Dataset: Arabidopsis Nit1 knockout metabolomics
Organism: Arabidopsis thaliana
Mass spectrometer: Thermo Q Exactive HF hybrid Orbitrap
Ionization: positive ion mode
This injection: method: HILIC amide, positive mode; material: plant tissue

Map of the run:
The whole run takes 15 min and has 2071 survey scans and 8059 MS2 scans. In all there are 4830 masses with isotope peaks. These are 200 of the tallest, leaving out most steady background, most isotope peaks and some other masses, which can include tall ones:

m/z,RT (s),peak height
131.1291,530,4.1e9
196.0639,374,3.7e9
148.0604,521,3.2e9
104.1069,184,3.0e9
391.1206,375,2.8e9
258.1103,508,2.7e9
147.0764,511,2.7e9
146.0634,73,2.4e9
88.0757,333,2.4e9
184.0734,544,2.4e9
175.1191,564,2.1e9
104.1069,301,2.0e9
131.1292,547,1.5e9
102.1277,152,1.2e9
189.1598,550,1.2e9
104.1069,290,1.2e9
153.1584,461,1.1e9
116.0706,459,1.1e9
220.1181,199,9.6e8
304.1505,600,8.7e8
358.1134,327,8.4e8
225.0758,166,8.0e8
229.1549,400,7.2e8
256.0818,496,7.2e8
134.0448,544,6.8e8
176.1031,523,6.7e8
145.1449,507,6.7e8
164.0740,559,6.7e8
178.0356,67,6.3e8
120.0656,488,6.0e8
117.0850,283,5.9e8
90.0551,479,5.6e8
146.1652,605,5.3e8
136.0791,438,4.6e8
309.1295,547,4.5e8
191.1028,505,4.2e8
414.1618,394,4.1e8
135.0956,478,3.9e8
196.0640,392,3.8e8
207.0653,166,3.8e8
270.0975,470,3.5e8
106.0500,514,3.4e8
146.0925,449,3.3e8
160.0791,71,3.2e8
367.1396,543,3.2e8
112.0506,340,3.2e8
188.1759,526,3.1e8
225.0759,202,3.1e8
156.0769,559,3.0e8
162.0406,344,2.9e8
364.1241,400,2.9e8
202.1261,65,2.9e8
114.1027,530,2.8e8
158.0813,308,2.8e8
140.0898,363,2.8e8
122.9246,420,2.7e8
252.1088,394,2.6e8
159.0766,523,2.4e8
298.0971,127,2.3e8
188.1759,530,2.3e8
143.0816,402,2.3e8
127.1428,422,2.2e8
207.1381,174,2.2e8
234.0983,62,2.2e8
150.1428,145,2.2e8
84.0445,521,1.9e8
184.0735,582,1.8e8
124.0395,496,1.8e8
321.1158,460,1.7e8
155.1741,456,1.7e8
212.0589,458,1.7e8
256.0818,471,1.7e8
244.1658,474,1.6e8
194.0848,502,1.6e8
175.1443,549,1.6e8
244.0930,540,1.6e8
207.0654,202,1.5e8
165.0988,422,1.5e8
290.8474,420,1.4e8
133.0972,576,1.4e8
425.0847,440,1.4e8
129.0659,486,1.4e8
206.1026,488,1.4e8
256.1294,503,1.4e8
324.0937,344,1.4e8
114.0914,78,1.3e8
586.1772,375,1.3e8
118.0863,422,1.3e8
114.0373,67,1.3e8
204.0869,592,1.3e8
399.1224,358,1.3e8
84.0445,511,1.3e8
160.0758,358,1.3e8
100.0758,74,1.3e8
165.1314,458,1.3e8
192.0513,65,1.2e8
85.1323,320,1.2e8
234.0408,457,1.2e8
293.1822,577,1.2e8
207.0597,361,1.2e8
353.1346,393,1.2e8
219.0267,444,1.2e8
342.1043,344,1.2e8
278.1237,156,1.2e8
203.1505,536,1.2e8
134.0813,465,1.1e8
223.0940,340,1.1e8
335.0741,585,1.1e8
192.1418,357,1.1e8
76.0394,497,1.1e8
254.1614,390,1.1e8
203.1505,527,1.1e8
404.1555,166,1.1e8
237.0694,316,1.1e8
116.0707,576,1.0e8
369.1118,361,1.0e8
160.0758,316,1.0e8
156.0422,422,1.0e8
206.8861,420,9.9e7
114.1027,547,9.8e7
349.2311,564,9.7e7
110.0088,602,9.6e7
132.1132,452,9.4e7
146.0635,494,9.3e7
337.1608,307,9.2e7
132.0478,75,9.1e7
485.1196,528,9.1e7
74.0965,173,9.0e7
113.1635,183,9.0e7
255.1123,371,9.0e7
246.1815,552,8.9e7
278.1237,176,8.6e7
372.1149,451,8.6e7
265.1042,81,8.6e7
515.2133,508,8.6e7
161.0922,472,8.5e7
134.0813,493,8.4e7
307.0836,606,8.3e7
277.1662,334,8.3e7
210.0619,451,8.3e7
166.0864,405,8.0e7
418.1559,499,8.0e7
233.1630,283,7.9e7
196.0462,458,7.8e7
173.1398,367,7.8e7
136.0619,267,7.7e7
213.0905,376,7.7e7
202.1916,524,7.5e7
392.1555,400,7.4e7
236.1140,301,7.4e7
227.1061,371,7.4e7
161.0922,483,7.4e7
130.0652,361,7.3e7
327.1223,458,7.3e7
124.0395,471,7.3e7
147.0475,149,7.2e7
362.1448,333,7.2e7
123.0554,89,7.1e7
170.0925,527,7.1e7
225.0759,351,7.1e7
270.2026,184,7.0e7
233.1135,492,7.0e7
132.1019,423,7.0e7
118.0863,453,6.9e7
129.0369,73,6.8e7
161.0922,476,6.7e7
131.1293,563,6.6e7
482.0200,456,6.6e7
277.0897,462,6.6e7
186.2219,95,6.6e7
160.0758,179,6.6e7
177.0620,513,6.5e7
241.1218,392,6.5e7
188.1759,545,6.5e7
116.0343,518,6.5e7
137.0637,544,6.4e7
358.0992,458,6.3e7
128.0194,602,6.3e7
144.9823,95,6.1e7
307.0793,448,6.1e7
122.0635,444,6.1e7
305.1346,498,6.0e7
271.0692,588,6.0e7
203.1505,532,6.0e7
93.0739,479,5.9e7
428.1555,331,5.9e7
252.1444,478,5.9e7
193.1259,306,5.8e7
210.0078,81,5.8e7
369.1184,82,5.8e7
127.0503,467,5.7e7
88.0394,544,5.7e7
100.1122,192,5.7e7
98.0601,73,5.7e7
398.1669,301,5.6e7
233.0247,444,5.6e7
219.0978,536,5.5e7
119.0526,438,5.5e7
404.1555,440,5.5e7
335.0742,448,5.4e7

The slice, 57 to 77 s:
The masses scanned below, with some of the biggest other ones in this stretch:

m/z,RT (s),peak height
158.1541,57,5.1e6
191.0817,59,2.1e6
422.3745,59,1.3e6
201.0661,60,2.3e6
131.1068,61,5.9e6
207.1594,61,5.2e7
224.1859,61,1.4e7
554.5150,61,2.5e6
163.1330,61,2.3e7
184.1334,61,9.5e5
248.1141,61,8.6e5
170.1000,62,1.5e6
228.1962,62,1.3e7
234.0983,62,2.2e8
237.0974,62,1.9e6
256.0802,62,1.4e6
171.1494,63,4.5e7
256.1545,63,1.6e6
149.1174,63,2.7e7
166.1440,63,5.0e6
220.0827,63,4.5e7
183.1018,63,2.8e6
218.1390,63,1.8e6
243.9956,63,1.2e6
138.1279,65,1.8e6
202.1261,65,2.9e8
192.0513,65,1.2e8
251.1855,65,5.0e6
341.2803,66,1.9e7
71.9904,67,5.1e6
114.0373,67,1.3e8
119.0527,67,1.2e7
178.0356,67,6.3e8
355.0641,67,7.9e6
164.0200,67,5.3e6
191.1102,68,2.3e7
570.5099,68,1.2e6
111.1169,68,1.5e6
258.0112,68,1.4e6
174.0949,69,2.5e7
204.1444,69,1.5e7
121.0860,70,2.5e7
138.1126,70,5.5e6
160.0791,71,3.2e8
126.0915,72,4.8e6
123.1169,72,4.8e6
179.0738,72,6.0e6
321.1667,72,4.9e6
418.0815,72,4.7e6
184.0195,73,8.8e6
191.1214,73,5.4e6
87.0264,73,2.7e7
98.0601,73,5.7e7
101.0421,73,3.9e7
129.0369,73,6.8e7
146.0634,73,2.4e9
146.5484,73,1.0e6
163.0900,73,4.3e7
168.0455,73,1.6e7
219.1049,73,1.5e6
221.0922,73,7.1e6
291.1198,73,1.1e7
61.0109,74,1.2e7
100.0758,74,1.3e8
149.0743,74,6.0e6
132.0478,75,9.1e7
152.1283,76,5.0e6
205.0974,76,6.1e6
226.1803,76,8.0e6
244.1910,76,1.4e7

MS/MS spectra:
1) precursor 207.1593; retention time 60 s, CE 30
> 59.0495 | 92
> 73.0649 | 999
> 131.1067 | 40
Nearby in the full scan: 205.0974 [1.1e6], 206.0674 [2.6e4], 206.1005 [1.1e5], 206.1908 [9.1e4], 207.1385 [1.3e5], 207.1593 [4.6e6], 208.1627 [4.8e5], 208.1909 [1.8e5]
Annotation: C10H23O4+; most likely C10H22O4 as [M+H]+. No structure assigned. Likely class: Organooxygen compounds.
Peaks:
  131.1067 = C7H15O2+ (loss of C3H8O2)
  73.0649 = C4H9O+
  59.0495 = C3H7O+
Chance of each structure for C10H22O4 [M+H]+:
  COCC(C)OCC(C)OCC(C)O, p=0.44
  2-[2-(2-methoxypropoxy)propoxy]propan-1-ol, COC(C)COC(C)COC(C)CO, p=0.04
  other, p=0.52

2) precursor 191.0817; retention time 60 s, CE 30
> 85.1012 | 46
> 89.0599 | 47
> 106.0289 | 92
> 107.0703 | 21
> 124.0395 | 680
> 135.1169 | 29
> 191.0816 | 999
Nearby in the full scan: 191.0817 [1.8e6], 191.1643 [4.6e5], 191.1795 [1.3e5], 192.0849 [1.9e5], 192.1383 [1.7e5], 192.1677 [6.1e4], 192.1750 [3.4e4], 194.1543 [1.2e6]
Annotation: C10H11N2O2+; most likely C10H10N2O2 as [M+H]+. No structure assigned.
Peaks:
  191.0816 = C10H11N2O2+ precursor
  124.0395 = C6H6NO2+ (loss of C4H5N)
  106.0289 = C6H4NO+ (loss of C4H7NO)
Chance of each structure for C10H10N2O2 [M+H]+:
  N#CCCCOC(=O)c1cccnc1 (in silico), p=0.18
  other, p=0.82

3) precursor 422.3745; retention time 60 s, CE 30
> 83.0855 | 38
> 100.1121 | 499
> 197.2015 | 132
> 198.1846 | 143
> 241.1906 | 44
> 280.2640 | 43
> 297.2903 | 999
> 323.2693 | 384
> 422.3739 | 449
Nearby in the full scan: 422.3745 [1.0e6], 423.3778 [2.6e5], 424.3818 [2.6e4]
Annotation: C25H48N3O2+; most likely C25H47N3O2 as [M+H]+. No structure assigned.
Peaks:
  422.3739 = C25H48N3O2+ precursor
  323.2693 = C19H35N2O2+ (loss of C6H13N)
  297.2903 = C18H37N2O+
  280.2640 = C18H34NO+
  241.1906 = C13H25N2O2+
  198.1846 = C12H24NO+
  197.2015 = C12H25N2+
  100.1121 = C6H14N+
Chance of each structure for C25H47N3O2 [M+H]+:
  O=C(CCCCCCCCCCCNC(=O)NC1CCCCC1)NC1CCCCC1 (in silico), p=0.23
  other, p=0.77

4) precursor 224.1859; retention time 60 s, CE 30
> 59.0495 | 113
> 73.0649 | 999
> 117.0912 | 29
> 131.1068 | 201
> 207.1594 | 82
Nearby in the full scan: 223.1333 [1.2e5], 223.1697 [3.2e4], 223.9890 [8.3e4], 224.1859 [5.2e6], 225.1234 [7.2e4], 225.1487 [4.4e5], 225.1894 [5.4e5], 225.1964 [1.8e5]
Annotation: Comes out with scan 1, and the two masses fit one molecule, C10H22O4, as [M+H]+ there and [M+NH4]+ here. The ion is then C10H26NO4+.
Peaks:
  207.1594 = C10H23O4+ (loss of NH3)
  131.1068 = C7H15O2+
  73.0649 = C4H9O+
  59.0495 = C3H7O+
Chance of each structure for C10H22O4 [M+NH4]+:
  COCC(C)OCC(C)OCC(C)O, p=0.25
  other, p=0.75

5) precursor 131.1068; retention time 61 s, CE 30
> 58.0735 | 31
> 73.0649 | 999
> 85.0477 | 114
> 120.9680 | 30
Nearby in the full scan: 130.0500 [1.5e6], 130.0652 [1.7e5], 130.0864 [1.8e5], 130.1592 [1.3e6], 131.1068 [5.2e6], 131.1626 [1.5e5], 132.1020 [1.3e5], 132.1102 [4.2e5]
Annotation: Ion formula C7H15O2+; adduct and structure open.
Peaks:
  73.0649 = C4H9O+ (loss of C3H6O)

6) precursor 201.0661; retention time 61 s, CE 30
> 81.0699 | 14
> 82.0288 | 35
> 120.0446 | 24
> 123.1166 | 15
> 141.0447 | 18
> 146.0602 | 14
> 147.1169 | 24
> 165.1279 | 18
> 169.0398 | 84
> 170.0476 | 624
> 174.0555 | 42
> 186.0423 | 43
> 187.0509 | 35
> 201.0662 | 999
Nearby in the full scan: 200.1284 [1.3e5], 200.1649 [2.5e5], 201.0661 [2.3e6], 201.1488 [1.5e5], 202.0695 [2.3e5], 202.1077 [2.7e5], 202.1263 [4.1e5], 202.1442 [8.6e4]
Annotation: Ion formula C11H9N2O2+; adduct and structure open.
Peaks:
  201.0662 = C11H9N2O2+ precursor
  187.0509 = C10H7N2O2+ (loss of CH2)
  174.0555 = C10H8NO2+ (loss of HCN)
  170.0476 = C10H6N2O+•
  82.0288 = C4H4NO+

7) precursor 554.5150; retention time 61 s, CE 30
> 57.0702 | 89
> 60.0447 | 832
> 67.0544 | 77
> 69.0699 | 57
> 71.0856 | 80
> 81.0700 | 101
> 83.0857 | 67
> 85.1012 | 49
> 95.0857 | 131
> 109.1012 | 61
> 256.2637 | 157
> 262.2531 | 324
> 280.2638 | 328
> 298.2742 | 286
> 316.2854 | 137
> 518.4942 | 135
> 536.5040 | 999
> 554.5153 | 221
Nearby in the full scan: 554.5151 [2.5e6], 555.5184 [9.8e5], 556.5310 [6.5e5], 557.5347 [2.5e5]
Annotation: A weak lead: Cer 34:1;O3, C34H67NO4, [M+H]+.
Peaks:
  554.5153 = C34H68NO4+ precursor
  536.5040 = C34H66NO3+ (loss of H2O)
  518.4942 = C34H64NO2+ (loss of 2 H2O)
  316.2854 = C18H38NO3+
  298.2742 = C18H36NO2+
  280.2638 = C18H34NO+
  262.2531 = C18H32N+
  256.2637 = C16H34NO+
  109.1012 = C8H13+
  95.0857 = C7H11+
  85.1012 = C6H13+
  83.0857 = C6H11+
  81.0700 = C6H9+
  71.0856 = C5H11+
  69.0699 = C5H9+
  67.0544 = C5H7+
  60.0447 = C2H6NO+
  57.0702 = C4H9+

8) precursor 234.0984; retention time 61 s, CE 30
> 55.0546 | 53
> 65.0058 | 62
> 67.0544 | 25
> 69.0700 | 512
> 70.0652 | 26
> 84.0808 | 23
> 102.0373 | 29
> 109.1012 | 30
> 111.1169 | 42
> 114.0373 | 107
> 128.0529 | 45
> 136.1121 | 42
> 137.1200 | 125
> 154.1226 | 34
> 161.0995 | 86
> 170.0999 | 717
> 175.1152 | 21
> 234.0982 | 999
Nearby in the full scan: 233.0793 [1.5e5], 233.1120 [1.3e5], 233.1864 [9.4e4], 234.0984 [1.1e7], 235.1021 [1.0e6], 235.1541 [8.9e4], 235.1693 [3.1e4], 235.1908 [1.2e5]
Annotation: Ion formula C10H20NOS2+; adduct and structure open.
Peaks:
  234.0982 = C10H20NOS2+ precursor
  170.0999 = C9H16NS+ (loss of CH4OS)
  161.0995 = C8H17OS+ (loss of C2H3NS)
  154.1226 = C9H16NO+ (loss of CH4S2)
  136.1121 = C9H14N+
  128.0529 = C6H10NS+
  114.0373 = C5H8NS+
  111.1169 = C8H15+
  109.1012 = C8H13+
  102.0373 = C4H8NS+
  69.0700 = C5H9+
  65.0058 = CH5OS+
  55.0546 = C4H7+

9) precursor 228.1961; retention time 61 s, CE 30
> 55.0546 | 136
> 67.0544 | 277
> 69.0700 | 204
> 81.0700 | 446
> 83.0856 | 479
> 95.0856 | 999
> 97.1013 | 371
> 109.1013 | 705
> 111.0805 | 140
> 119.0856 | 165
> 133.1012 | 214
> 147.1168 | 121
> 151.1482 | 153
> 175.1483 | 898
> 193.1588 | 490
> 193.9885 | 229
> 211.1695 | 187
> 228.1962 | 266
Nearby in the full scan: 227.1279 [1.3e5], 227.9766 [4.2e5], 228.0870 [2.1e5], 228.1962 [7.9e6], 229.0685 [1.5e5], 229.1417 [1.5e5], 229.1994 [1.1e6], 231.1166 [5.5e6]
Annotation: Ion formula C13H26NO2+; adduct and structure open. Likely class: Fatty Acyls.
Peaks:
  228.1962 = C13H26NO2+ precursor
  211.1695 = C13H23O2+ (loss of NH3)
  193.1588 = C13H21O+ (loss of H2O + NH3)
  175.1483 = C13H19+ (loss of 2 H2O + NH3)
  151.1482 = C11H19+ (loss of C2H7NO2)
  147.1168 = C11H15+
  133.1012 = C10H13+
  119.0856 = C9H11+
  111.0805 = C7H11O+
  109.1013 = C8H13+
  97.1013 = C7H13+
  95.0856 = C7H11+
  83.0856 = C6H11+
  81.0700 = C6H9+
  69.0700 = C5H9+
  67.0544 = C5H7+
  55.0546 = C4H7+

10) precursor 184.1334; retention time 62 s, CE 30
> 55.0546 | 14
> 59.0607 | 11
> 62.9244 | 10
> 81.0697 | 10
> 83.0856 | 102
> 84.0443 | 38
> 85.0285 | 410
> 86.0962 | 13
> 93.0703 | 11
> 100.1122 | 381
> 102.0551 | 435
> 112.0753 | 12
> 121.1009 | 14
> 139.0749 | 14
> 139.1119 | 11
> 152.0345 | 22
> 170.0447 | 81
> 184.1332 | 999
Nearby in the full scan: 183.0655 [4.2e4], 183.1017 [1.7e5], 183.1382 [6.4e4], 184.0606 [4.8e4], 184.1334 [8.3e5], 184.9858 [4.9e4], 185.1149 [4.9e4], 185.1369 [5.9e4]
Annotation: C10H18NO2+; most likely C10H17NO2 as [M+H]+. No structure assigned.
Peaks:
  184.1332 = C10H18NO2+ precursor
  102.0551 = C4H8NO2+ (loss of C6H10)
  100.1122 = C6H14N+ (loss of C4H4O2)
  85.0285 = C4H5O2+ (loss of C6H13N)
  84.0443 = C4H6NO+
  83.0856 = C6H11+
Chance of each structure for C10H17NO2 [M+H]+:
  N-cyclohexyl-3-oxobutanamide, CC(=O)CC(=O)NC1CCCCC1, p=0.08
  4-(cyclohexylamino)but-2-enoic acid, O=C(O)C=CCNC1CCCCC1, p=0.06
  other, p=0.86

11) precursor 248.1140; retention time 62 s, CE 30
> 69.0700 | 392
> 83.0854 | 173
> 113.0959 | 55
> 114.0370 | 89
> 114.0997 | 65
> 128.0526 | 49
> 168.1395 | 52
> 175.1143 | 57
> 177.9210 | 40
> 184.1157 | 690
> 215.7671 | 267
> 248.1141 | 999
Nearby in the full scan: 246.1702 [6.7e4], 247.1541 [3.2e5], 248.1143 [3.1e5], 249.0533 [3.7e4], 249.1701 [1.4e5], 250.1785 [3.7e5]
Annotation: Likely 1-isothiocyanato-9-(methylsulfinyl)nonane, C[S+]([O-])CCCCCCCCCN=C=S (C11H21NOS2, [M+H]+). Likely class: Sulfoxides.
Peaks:
  248.1141 = C11H22NOS2+ precursor
  184.1157 = C10H18NS+ (piece *CCCCCCCCCN=C=S)
  128.0526 = C6H10NS+ (piece *CCCCCN=C=S)
  114.0370 = C5H8NS+ (piece *CCCCN=C=S)
  113.0959 = C7H13O+
  83.0854 = C6H11+
  69.0700 = C5H9+
Chance of each structure for C11H21NOS2 [M+H]+:
  1-isothiocyanato-9-(methylsulfinyl)nonane, C[S+]([O-])CCCCCCCCCN=C=S, p=0.71
  other, p=0.29

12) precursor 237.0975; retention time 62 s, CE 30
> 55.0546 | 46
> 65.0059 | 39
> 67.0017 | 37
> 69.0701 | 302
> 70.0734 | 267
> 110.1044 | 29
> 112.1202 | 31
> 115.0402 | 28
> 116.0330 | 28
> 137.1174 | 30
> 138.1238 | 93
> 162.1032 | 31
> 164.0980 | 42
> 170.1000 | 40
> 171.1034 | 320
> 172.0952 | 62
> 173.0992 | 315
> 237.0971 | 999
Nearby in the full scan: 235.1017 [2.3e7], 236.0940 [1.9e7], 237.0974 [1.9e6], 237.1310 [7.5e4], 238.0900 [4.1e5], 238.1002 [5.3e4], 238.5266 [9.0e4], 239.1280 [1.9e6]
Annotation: Low-mass fragments fit 69.0701 C5H9+, 55.0546 C4H7+. No formula scored well. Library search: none.

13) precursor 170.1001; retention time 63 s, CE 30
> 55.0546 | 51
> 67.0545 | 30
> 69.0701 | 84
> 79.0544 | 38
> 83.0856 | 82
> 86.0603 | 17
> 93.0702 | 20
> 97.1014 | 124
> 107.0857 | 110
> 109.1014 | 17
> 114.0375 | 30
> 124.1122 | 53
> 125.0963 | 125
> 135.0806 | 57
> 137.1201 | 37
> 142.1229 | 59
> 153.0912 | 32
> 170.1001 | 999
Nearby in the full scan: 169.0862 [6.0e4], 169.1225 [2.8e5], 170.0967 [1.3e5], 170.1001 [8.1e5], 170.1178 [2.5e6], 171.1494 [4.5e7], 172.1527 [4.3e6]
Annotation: Comes out with scan 8, which has this ion among its fragments, so it may be a piece broken off in the ion source. From this scan alone: Ion formula probably C9H16NS+. May be an in-source fragment. The spectrum may be mixed.
Peaks:
  170.1001 = C9H16NS+ precursor
  124.1122 = C8H14N+ (loss of CH2S)
  114.0375 = C5H8NS+ (loss of C4H8)
  109.1014 = C8H13+ (loss of CH3NS)
  107.0857 = C8H11+ (loss of CH5NS)
  97.1014 = C7H13+ (loss of C2H3NS)
  93.0702 = C7H9+ (loss of C2H7NS)
  83.0856 = C6H11+ (loss of C3H5NS)
  79.0544 = C6H7+ (loss of C3H9NS)
  69.0701 = C5H9+
  67.0545 = C5H7+
  55.0546 = C4H7+

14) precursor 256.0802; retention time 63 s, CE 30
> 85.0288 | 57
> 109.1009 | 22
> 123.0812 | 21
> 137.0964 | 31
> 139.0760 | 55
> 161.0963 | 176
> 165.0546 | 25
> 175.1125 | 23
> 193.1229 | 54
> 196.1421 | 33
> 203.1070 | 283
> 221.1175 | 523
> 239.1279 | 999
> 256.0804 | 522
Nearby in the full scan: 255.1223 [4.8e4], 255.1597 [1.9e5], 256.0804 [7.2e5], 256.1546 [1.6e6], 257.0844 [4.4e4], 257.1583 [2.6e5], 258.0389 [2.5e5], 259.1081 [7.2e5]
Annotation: Ion formula C10H19NNaOS2+; adduct and structure open. Another ion of the same compound would help confirm this. Much of the strong signal is not assigned to this ion. The spectrum may be mixed.

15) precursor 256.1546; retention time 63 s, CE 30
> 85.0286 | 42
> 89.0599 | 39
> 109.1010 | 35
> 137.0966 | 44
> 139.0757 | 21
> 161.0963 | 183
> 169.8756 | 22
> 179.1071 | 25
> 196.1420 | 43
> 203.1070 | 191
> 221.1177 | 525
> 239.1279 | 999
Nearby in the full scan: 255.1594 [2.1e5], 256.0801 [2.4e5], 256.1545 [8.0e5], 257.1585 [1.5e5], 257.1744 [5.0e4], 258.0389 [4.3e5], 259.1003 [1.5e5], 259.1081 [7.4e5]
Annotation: Ion formula C13H22NO4+; adduct and structure open.
Peaks:
  239.1279 = C13H19O4+ (loss of NH3)
  221.1177 = C13H17O3+ (loss of H2O + NH3)
  203.1070 = C13H15O2+ (loss of 2 H2O + NH3)
  161.0963 = C11H13O+
  137.0966 = C9H13O+
  85.0286 = C4H5O2+

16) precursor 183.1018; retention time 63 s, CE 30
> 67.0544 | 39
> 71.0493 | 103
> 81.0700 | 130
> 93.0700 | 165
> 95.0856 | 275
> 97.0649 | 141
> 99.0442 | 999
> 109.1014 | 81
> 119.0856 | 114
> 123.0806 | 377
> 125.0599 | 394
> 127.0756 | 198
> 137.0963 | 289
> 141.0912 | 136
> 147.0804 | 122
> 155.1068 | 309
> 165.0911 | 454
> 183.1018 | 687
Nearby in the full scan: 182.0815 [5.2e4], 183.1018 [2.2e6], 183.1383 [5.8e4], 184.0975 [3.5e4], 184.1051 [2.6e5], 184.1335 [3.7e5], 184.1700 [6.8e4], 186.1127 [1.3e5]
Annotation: Ion formula C10H15O3+; adduct and structure open. May be an in-source fragment.
Peaks:
  183.1018 = C10H15O3+ precursor
  165.0911 = C10H13O2+ (loss of H2O)
  155.1068 = C9H15O2+ (loss of CO)
  147.0804 = C10H11O+ (loss of 2 H2O)
  141.0912 = C8H13O2+ (loss of C2H2O)
  137.0963 = C9H13O+ (loss of CH2O2)
  127.0756 = C7H11O2+ (loss of C3H4O)
  125.0599 = C7H9O2+ (loss of C3H6O)
  123.0806 = C8H11O+ (loss of C2H4O2)
  119.0856 = C9H11+ (loss of CH2O2 + H2O)
  109.1014 = C8H13+ (loss of C2H2O3)
  99.0442 = C5H7O2+ (loss of C5H8O)
  97.0649 = C6H9O+ (loss of C4H6O2)
  95.0856 = C7H11+ (loss of C3H4O3)
  93.0700 = C7H9+ (loss of C3H6O3)
  81.0700 = C6H9+
  71.0493 = C4H7O+

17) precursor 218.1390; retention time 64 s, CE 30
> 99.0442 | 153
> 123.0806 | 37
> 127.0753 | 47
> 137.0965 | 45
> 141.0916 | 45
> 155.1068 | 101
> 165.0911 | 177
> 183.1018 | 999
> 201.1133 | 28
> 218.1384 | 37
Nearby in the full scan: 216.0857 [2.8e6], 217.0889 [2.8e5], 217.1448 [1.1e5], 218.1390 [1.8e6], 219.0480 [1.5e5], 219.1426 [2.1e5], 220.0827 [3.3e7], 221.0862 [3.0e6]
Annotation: Ion formula C10H20NO4+; adduct and structure open.
Peaks:
  218.1384 = C10H20NO4+ precursor
  183.1018 = C10H15O3+ (loss of H2O + NH3)
  165.0911 = C10H13O2+ (loss of 2 H2O + NH3)
  155.1068 = C9H15O2+ (loss of CH5NO2)
  141.0916 = C8H13O2+ (loss of C2H7NO2)
  137.0965 = C9H13O+
  127.0753 = C7H11O2+ (loss of C3H9NO2)
  99.0442 = C5H7O2+

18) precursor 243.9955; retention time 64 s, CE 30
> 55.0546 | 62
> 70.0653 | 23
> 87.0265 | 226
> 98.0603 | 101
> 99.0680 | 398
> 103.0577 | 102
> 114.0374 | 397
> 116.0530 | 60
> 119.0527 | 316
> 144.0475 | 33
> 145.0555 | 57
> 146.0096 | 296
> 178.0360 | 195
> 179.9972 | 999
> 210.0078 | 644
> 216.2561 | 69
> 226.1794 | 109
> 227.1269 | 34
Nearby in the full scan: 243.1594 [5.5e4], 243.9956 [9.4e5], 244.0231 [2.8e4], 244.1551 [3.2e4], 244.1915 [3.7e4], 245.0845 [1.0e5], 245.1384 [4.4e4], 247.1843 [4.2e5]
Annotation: Neutral losses: H2S to 210.0078. No formula scored well. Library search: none.

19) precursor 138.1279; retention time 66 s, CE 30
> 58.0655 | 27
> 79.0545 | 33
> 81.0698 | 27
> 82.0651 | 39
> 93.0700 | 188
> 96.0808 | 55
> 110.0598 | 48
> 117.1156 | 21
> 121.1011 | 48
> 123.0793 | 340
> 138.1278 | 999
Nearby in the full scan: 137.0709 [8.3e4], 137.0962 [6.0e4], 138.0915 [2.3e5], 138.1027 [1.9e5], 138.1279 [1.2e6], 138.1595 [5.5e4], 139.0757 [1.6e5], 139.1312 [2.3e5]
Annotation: Ion formula C9H16N+; adduct and structure open. May be an in-source fragment.

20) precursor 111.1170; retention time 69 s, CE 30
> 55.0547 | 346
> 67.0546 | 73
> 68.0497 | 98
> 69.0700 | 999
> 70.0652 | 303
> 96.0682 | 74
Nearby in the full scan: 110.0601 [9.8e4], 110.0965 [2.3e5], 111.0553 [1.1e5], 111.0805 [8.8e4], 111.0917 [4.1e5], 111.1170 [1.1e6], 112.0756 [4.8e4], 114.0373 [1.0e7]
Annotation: Neutral losses: C3H6 to 69.0700, C4H8 to 55.0547. Low-mass fragments fit 69.0700 C5H9+, 67.0546 C5H7+, 55.0547 C4H7+. No formula scored well. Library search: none.

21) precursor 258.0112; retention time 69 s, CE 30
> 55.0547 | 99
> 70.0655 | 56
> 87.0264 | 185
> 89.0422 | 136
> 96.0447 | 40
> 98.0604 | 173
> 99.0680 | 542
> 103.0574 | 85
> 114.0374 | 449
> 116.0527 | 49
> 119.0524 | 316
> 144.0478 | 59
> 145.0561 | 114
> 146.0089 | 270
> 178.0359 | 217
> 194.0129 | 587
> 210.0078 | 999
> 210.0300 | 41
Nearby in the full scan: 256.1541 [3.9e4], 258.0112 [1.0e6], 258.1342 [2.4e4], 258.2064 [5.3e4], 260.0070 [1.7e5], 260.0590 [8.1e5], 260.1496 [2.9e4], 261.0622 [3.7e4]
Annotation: Neutral losses: CH4S to 210.0078. Low-mass fragments fit 55.0547 C4H7+. No formula scored well. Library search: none.

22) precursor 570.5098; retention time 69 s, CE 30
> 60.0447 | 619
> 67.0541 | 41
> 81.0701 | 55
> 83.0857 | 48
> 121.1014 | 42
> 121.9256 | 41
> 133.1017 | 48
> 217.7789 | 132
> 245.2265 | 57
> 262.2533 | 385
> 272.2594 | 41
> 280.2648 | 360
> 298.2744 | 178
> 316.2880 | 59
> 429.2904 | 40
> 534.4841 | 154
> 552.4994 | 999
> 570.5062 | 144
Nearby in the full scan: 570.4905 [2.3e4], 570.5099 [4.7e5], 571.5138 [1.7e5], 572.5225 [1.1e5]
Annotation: C34H68NO5+; most likely C34H67NO5 as [M+H]+. No structure assigned.
Peaks:
  570.5062 = C34H68NO5+ precursor
  552.4994 = C34H66NO4+ (loss of H2O)
  298.2744 = C18H36NO2+
  272.2594 = C16H34NO2+
  262.2533 = C18H32N+
  245.2265 = C18H29+
  133.1017 = C10H13+
  121.1014 = C9H13+
  83.0857 = C6H11+
  81.0701 = C6H9+
  67.0541 = C5H7+
  60.0447 = C2H6NO+

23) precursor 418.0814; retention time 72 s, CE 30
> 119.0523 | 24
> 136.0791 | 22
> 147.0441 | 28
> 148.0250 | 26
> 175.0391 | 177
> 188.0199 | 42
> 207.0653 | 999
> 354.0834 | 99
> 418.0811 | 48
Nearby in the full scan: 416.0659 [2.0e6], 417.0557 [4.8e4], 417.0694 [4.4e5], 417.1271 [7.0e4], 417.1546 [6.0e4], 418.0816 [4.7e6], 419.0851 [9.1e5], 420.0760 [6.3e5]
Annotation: No formula scored well. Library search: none.

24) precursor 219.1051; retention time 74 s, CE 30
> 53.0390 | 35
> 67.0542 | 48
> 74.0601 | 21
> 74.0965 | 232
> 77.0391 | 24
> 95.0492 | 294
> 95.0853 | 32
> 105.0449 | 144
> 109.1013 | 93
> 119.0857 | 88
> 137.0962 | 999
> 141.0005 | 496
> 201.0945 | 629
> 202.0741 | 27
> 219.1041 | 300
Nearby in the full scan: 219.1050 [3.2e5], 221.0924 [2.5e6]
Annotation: Neutral losses: H2O to 201.0945. Low-mass fragments fit 109.1013 C8H13+. No formula scored well. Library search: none.

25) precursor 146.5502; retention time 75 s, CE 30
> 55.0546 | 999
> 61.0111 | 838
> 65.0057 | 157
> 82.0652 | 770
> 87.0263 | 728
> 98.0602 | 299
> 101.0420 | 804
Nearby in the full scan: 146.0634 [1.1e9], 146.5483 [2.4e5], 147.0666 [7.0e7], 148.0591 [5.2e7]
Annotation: No formula scored well. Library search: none. The spectrum may be mixed.

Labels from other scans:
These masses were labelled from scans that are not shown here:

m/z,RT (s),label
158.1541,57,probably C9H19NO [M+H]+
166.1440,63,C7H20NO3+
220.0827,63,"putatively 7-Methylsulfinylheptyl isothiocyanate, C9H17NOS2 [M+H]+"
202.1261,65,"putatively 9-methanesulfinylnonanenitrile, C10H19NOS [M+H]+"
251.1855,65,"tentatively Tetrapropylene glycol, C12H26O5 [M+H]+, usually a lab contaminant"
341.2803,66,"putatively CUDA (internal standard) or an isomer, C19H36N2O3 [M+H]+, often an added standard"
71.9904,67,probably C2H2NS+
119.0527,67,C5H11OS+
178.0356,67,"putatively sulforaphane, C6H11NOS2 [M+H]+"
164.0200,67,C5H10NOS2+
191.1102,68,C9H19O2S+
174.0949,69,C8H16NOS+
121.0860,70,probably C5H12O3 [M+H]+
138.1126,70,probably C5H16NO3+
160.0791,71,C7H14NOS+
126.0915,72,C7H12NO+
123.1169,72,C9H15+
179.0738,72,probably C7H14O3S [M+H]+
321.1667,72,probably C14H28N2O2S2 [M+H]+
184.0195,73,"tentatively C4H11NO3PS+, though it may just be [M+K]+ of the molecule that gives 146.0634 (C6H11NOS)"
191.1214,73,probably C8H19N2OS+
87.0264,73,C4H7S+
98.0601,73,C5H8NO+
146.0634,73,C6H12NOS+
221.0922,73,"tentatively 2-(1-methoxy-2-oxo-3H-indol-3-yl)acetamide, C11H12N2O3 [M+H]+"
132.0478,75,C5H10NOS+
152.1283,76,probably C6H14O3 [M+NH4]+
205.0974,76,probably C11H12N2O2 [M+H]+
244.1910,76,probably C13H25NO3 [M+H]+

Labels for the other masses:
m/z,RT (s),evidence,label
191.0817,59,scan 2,probably C10H10N2O2 [M+H]+
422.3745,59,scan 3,probably C25H47N3O2 [M+H]+
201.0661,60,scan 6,C11H9N2O2+
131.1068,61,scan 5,C7H15O2+
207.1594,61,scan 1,probably C10H22O4 [M+H]+
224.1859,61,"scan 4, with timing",probably [M+NH4]+ of the molecule that gives 207.1594 (C10H22O4)
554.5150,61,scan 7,"tentatively Cer 34:1;O3, C34H67NO4 [M+H]+"
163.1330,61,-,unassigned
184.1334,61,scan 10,probably C10H17NO2 [M+H]+
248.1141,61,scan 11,"likely 1-isothiocyanato-9-(methylsulfinyl)nonane, C11H21NOS2 [M+H]+"
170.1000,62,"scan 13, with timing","C9H16NS+, probably an in-source fragment of the molecule that gives 234.0983 (C10H20NOS2+)"
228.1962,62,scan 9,C13H26NO2+
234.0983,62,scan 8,C10H20NOS2+
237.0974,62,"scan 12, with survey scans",probably an isotope peak of 234.0983
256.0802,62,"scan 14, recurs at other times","probably C10H19NNaOS2+ (the spectrum may be mixed) (perhaps background, or a peak's tail)"
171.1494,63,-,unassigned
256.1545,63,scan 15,C13H22NO4+
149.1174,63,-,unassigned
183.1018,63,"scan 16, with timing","C10H15O3+, probably an in-source fragment of the molecule that gives 218.1390 (C10H20NO4+)"
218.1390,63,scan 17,C10H20NO4+
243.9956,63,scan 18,unassigned
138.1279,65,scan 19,probably C9H16N+
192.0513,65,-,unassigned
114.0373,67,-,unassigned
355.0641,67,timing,probably [2M+H]+ of the molecule that gives 178.0356 (putatively sulforaphane)
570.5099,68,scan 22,probably C34H67NO5 [M+H]+
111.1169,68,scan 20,unassigned
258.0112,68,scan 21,unassigned
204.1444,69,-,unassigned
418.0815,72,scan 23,unassigned
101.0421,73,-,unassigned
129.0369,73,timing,probably [M+H-NH3]+ of the molecule that gives 146.0634 (C6H11NOS)
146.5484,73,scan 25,unassigned
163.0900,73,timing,probably [M+NH4]+ of the molecule that gives 146.0634 (C6H11NOS)
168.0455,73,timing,probably [M+Na]+ of the molecule that gives 146.0634 (C6H11NOS)
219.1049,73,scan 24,unassigned
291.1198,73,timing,probably [2M+H]+ of the molecule that gives 146.0634 (C6H11NOS)
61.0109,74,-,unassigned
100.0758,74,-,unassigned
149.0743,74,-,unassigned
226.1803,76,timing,probably [M+H-H2O]+ of the molecule that gives 244.1910 (C13H25NO3)

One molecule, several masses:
- At 61 s, 2 masses probably come from one molecule, C10H22O4: 207.1594 [M+H]+ and 224.1859 [M+NH4]+.
- At 67 s, 2 masses probably come from one molecule, putatively sulforaphane (C6H11NOS2): 178.0356 [M+H]+ and 355.0641 [2M+H]+.
- At 73 s, 5 masses probably come from one molecule, C6H11NOS: 146.0634 [M+H]+, 168.0455 [M+Na]+, 163.0900 [M+NH4]+, 291.1198 [2M+H]+ and 129.0369 [M+H-NH3]+.
- At 76 s, 2 masses probably come from one molecule, C13H25NO3: 244.1910 [M+H]+ and 226.1803 [M+H-H2O]+.